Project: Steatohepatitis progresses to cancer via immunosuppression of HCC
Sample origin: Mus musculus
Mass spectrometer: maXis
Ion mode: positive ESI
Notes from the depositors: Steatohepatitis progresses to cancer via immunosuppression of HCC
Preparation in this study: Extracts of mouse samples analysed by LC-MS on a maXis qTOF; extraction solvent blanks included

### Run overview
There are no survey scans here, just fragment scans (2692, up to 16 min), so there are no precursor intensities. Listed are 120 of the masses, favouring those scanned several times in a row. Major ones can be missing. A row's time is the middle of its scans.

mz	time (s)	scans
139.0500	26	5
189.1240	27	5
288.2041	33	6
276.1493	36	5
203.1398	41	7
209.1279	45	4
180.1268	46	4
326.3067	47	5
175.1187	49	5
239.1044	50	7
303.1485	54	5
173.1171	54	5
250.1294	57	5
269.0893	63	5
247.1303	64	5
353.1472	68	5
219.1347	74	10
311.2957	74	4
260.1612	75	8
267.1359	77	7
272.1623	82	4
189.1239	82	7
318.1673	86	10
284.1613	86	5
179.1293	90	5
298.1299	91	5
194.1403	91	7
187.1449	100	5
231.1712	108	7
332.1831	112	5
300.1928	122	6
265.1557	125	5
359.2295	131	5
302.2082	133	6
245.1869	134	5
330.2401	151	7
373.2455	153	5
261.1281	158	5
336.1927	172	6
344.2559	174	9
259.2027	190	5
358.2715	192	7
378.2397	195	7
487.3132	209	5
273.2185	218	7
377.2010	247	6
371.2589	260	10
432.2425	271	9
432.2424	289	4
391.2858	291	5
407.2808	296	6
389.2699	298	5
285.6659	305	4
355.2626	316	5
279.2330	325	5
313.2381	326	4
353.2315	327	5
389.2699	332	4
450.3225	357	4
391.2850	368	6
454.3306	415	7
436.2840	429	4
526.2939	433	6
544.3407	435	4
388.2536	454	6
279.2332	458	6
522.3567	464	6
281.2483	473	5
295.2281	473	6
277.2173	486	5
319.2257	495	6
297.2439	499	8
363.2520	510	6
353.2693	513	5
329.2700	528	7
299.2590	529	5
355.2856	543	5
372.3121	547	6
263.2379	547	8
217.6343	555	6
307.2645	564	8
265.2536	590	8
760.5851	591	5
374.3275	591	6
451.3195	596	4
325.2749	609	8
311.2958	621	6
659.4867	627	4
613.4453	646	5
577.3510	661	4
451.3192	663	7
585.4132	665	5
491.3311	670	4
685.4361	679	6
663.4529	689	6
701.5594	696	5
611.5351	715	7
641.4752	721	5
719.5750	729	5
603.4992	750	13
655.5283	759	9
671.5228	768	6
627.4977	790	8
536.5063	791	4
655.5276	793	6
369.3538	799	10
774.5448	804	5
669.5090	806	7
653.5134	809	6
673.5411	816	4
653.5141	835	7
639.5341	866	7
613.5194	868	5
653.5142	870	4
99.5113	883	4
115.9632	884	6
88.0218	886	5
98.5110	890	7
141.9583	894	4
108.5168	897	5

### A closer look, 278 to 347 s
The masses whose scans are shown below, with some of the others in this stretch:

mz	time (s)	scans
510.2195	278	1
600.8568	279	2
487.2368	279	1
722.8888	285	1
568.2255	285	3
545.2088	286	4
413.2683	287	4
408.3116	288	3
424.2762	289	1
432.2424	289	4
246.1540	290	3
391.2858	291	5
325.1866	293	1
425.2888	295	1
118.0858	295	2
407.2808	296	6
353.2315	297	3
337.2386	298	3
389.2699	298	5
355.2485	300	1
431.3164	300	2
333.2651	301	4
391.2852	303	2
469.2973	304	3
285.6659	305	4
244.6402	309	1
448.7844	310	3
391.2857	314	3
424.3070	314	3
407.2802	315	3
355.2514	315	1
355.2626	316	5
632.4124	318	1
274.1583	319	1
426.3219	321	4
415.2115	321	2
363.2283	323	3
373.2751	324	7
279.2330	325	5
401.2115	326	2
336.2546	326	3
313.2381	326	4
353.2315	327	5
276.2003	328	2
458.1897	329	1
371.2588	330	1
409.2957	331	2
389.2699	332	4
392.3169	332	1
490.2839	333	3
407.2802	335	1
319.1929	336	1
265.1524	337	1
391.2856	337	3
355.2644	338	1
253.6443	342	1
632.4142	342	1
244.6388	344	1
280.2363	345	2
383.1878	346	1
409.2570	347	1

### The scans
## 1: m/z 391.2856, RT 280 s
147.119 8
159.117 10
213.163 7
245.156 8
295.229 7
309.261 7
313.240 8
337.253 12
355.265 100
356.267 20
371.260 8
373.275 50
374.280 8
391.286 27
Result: Composition C24H39O4+; not identified further.
Peak formulas, by exact mass: m/z 391.286 C24H39O4+ precursor | m/z 373.275 C24H37O3+ | m/z 355.265 C24H35O2+ | m/z 337.253 C24H33O+ | m/z 213.163 C16H21+ | m/z 159.117 C12H15+

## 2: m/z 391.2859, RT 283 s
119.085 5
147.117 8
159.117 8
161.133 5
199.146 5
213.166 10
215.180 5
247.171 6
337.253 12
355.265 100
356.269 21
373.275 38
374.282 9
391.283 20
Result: Composition C24H39O4+; not identified further.
Peak formulas, by exact mass: m/z 373.275 C24H37O3+ | m/z 355.265 C24H35O2+ | m/z 337.253 C24H33O+ | m/z 215.180 C16H23+ | m/z 199.146 C15H19+ | m/z 161.133 C12H17+ | m/z 159.117 C12H15+ | m/z 147.117 C11H15+ | m/z 119.085 C9H11+

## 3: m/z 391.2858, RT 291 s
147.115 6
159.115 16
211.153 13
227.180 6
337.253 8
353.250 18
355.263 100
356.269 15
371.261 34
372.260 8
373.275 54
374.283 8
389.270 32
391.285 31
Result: Composition C24H39O4+; not identified further.
Peak formulas, by exact mass: m/z 391.285 C24H39O4+ precursor | m/z 373.275 C24H37O3+ | m/z 355.263 C24H35O2+ | m/z 337.253 C24H33O+ | m/z 227.180 C17H23+

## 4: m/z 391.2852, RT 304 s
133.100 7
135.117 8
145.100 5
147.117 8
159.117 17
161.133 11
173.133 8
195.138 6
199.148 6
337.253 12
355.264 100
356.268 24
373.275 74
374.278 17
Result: [M+H-H2O]+ of C24H40O5; probably cholic acid, CC(CCC(=O)O)C1CCC2C3C(O)CC4CC(O)CCC4(C)C3CC(O)C12C or a near isomer.
Peak formulas, by exact mass: m/z 373.275 C24H37O3+ | m/z 355.264 C24H35O2+ | m/z 337.253 C24H33O+ | m/z 199.148 C15H19+ | m/z 195.138 C12H19O2+ | m/z 173.133 C13H17+ | m/z 161.133 C12H17+ | m/z 159.117 C12H15+ | m/z 147.117 C11H15+ | m/z 145.100 C11H13+ | m/z 135.117 C10H15+ | m/z 133.100 C10H13+
Possible structures (probability): 0.36 cholic acid, CC(CCC(=O)O)C1CCC2C3C(O)CC4CC(O)CCC4(C)C3CC(O)C12C as [M+H-H2O]+ | 0.04 CC(CCC(=O)O)C1CCC2C3CCC4CC(O)CCC4(C)C34OC4CC12C as [M+H]+ | 0.04 3beta-Hydroxy-11-oxo-5beta-cholan-24-oic Acid, CC(CCC(=O)O)C1CCC2C3CCC4CC(O)CCC4(C)C3C(=O)CC12C as [M+H]+ | 0.04 CC(CCC(=O)O)C1CCC2C3C(O)CC4CC(O)CCC4(C)C3C(O)CC12C as [M+H-H2O]+ | 0.04 3alpha,12alpha,15alpha-Trihydroxy-5beta-cholan-24-oic Acid, CC(CCC(=O)O)C1CC(O)C2C3CCC4CC(O)CCC4(C)C3CC(O)C12C as [M+H-H2O]+ | 0.48 other

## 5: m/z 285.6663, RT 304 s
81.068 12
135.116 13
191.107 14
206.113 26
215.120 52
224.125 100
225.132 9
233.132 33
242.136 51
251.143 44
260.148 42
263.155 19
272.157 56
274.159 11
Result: Unknown.

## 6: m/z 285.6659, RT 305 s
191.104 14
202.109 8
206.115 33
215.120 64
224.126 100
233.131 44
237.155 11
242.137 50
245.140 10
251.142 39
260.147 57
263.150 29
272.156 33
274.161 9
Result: Not annotated.

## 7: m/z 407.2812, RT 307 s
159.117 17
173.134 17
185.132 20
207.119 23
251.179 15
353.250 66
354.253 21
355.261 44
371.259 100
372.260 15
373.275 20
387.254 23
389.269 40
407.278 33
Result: Composition C24H39O5+; not identified further.

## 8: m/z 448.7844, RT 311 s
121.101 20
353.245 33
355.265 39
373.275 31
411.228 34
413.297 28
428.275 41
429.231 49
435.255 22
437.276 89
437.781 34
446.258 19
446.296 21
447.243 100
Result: Small ions: 121.101 C9H13+.

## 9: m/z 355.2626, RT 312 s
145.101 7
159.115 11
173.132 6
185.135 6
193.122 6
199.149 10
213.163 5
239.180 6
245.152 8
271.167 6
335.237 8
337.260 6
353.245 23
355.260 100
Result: Ion formula probably C24H35O2+.

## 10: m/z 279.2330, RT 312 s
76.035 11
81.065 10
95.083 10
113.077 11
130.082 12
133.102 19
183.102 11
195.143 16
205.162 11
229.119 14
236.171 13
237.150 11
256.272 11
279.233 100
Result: Ion formula probably C18H31O2+. Some main peaks are unassigned, so the spectrum may be mixed.

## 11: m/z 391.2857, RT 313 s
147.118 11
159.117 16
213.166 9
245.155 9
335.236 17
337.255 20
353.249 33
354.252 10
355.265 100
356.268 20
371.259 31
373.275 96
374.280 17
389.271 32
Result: Composition C24H39O4+; not identified further.

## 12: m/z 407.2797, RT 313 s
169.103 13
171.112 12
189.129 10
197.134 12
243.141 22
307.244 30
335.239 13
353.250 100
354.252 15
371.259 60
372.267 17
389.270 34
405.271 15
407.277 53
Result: Composition C24H39O5+; not identified further. A better scan would help confirm this.

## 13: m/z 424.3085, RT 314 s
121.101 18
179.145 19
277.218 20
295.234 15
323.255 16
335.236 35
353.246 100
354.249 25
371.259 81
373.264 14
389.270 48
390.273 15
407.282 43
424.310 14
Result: [M+NH4]+ of C24H38O5; probably 3-alpha-7-beta-12-keto, CC(CCC(=O)O)C1CCC2C3C(O)CC4CC(O)CCC4(C)C3CC(=O)C12C or a near isomer.
Peak formulas, by exact mass: m/z 424.310 C24H42NO5+ precursor | m/z 389.270 C24H37O4+ | m/z 371.259 C24H35O3+ | m/z 353.246 C24H33O2+ | m/z 335.236 C24H31O+ | m/z 323.255 C20H35O3+ | m/z 277.218 C18H29O2+ | m/z 121.101 C9H13+
Possible structures for C24H38O5 [M+NH4]+ (probability): 0.33 3-alpha-7-beta-12-keto, CC(CCC(=O)O)C1CCC2C3C(O)CC4CC(O)CCC4(C)C3CC(=O)C12C | 0.08 CC(CCC(=O)O)C1CCC2C3C(=O)C(O)C4CC(O)CCC4(C)C3CCC12C | 0.05 CC(CCC(=O)O)C1CCC2C3C(O)CC4CC(O)CCC4(C)C3C(=O)CC12C | 0.03 2beta,3beta-Dihydroxy-6-oxo-5alpha-cholan-24-oic Acid, CC(CCC(=O)O)C1CCC2C3CC(=O)C4CC(O)C(O)CC4(C)C3CCC12C | 0.51 other

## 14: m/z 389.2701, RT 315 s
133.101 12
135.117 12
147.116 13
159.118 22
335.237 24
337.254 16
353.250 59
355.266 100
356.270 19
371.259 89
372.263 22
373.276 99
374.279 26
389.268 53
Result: Composition C24H37O4+; not identified further. Possibly formed in the source.

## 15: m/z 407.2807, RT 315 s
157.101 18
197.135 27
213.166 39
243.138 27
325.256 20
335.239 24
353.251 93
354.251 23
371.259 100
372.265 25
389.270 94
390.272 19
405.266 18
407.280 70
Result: Comes out with scan 13, and the two masses fit one molecule, C24H38O5, as [M+NH4]+ there and [M+H]+ here. That would make the ion C24H39O5+.

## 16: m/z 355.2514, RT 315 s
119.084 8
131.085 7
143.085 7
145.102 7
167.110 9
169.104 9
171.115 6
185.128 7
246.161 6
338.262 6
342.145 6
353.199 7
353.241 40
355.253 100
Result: Small ions: 143.085 C11H11+, 131.085 C10H11+.

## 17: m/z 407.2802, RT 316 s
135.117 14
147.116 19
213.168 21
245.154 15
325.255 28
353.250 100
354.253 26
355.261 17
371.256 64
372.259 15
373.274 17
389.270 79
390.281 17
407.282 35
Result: Comes out with scan 13, and together they fit one molecule, C24H38O5, as [M+NH4]+ there and [M+H]+ here. The ion is then C24H39O5+.

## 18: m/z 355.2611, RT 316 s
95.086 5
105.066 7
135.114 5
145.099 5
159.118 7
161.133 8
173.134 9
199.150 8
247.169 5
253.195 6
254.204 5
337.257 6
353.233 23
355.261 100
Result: Ion formula probably C24H35O2+. Possibly formed in the source.

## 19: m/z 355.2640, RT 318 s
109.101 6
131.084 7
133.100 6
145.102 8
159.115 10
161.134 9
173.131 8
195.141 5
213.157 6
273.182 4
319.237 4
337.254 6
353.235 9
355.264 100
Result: Ion formula probably C24H35O2+. A better scan would help confirm this.

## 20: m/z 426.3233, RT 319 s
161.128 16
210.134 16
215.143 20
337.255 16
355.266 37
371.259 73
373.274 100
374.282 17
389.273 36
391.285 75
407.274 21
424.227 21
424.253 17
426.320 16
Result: Composition C24H44NO5+; not identified further.

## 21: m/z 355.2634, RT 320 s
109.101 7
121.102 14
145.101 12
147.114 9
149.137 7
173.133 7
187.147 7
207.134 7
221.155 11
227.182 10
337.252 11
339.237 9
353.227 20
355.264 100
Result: Ion formula probably C24H35O2+. Possibly formed in the source.

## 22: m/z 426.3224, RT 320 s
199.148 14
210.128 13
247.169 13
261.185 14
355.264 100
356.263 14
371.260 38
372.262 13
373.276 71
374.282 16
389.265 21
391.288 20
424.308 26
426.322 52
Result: [M+NH4]+ of C24H40O5; a weak lead is cholic acid, CC(CCC(=O)O)C1CCC2C3C(O)CC4CC(O)CCC4(C)C3CC(O)C12C or something close to it.

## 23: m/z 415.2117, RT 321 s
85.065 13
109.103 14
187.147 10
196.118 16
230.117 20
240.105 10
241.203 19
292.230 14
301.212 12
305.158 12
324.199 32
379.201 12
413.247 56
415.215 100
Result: No annotation.

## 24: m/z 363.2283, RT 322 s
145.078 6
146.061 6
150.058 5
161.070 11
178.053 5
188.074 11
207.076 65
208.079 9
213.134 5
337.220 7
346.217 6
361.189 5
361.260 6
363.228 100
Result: Ion formula probably C20H31N2O4+.
Peak formulas, by exact mass: m/z 363.228 C20H31N2O4+ precursor | m/z 207.076 C10H11N2O3+ | m/z 161.070 C9H9N2O+ | m/z 146.061 C9H8NO+

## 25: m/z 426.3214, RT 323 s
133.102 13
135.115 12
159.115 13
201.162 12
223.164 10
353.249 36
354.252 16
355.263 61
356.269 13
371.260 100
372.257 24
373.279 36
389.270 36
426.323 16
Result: Ion formula probably C24H44NO5+.

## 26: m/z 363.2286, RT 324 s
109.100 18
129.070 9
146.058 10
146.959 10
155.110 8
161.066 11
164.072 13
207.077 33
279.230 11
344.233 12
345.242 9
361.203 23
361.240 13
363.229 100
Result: Ion formula probably C20H31N2O4+. A better scan would help confirm this.

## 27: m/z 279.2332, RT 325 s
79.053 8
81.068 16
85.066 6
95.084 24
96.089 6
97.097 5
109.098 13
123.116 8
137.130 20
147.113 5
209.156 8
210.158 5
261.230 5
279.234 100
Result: Small ions: 123.116 C9H15+.

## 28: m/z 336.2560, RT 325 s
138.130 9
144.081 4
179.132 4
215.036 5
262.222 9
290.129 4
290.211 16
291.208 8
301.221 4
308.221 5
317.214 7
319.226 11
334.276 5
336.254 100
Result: Composition C20H34NO3+; not identified further. A better scan would help confirm this.

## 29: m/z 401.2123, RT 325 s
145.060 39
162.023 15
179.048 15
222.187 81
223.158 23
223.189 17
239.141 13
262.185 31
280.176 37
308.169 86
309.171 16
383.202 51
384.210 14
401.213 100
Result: Mass differences fit H2O to 383.202. Small ions: 145.060 C5H9N2O3+.

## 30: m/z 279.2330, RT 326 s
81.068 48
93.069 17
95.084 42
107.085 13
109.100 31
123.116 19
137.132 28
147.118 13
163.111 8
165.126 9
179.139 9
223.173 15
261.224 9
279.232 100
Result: Composition C18H31O2+; not identified further. A better scan would help confirm this.

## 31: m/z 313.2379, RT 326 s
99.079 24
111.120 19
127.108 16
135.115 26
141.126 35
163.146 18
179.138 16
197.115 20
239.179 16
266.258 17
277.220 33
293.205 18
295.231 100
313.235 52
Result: Composition C18H33O4+; not identified further. Some main peaks are unassigned, so the spectrum may be mixed.

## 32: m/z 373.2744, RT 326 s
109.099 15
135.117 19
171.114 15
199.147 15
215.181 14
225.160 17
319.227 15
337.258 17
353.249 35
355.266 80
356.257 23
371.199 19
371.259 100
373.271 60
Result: Appears at about the same time as scan 22, and together they fit one molecule, C24H40O5, as [M+NH4]+ there and [M+H-2H2O]+ here. That would make the ion C24H37O3+.

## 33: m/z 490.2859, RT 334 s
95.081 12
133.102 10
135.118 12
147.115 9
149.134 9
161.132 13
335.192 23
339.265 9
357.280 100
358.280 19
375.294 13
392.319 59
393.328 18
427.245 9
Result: Composition C24H44NO7S+; not identified further. A better scan would help confirm this.
Peak formulas, by exact mass: m/z 375.294 C21H43O3S+ | m/z 357.280 C21H41O2S+ | m/z 161.132 C12H17+ | m/z 135.118 C10H15+ | m/z 133.102 C10H13+

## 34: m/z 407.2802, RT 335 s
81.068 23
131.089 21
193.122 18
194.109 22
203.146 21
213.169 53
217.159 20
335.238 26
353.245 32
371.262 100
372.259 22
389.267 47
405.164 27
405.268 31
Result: Composition C24H39O5+; not identified further.

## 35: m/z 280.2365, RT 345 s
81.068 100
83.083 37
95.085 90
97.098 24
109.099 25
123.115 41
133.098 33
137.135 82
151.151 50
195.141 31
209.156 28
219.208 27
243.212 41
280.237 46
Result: Ion formula probably C18H31O2+. What was isolated is the M+1 isotope of that ion.

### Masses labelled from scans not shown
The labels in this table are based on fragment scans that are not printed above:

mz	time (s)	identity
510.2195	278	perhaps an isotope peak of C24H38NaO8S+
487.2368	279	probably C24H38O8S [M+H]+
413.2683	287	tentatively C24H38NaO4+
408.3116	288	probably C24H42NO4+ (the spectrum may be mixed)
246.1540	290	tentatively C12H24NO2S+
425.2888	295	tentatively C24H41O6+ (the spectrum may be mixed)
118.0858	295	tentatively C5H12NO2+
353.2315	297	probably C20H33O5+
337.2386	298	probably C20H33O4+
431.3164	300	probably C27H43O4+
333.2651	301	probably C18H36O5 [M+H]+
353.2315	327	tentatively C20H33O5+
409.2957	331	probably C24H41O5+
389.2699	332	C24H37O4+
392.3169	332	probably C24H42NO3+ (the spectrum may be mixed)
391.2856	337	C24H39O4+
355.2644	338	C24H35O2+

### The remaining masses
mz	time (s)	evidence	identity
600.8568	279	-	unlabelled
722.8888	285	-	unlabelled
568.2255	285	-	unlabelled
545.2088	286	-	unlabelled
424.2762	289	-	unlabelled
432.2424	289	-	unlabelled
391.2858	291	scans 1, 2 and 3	C24H39O4+
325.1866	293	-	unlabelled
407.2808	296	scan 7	probably C24H39O5+
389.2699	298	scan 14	probably C24H37O4+
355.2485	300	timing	probably [M+Na]+ of the molecule that gives 333.2651 (C18H36O5)
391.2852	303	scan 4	likely cholic acid or an isomer, C24H40O5 [M+H-H2O]+
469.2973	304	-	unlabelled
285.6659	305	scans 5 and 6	unlabelled
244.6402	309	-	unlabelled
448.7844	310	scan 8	unlabelled
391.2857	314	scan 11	probably C24H39O4+
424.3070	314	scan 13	likely 3-alpha-7-beta-12-keto or an isomer, C24H38O5 [M+NH4]+
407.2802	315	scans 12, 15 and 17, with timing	probably [M+H]+ of the molecule that gives 424.3070 (likely 3-alpha-7-beta-12-keto or an isomer)
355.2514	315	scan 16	unlabelled
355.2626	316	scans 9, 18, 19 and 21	tentatively C24H35O2+
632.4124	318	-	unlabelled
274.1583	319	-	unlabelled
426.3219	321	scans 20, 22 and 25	tentatively cholic acid or an isomer, C24H40O5 [M+NH4]+
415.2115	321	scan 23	unlabelled
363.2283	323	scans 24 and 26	tentatively C20H31N2O4+
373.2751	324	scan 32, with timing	probably [M+H-2H2O]+ of the molecule that gives 426.3219 (tentatively cholic acid or an isomer)
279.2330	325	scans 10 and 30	tentatively C18H31O2+ (the spectrum may be mixed)
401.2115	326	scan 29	unlabelled
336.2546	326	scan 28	probably C20H34NO3+
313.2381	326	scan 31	probably C18H33O4+ (the spectrum may be mixed)
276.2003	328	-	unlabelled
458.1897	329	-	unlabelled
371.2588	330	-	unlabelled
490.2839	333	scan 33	probably C24H44NO7S+
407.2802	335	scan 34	probably C24H39O5+
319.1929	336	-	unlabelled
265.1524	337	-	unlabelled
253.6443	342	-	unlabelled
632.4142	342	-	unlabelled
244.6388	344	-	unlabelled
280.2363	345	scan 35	perhaps an isotope peak of C18H31O2+
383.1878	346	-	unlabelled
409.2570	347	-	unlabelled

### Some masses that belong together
- At 301 s, 2 masses probably come from one molecule, C18H36O5: 333.2651 [M+H]+ and 355.2485 [M+Na]+.
- At 314 s, 2 masses probably come from one molecule, likely 3-alpha-7-beta-12-keto or an isomer (C24H38O5): 424.3070 [M+NH4]+ and 407.2802 [M+H]+.
- At 321 s, 2 masses probably come from one molecule, tentatively cholic acid or an isomer (C24H40O5): 426.3219 [M+NH4]+ and 373.2751 [M+H-2H2O]+.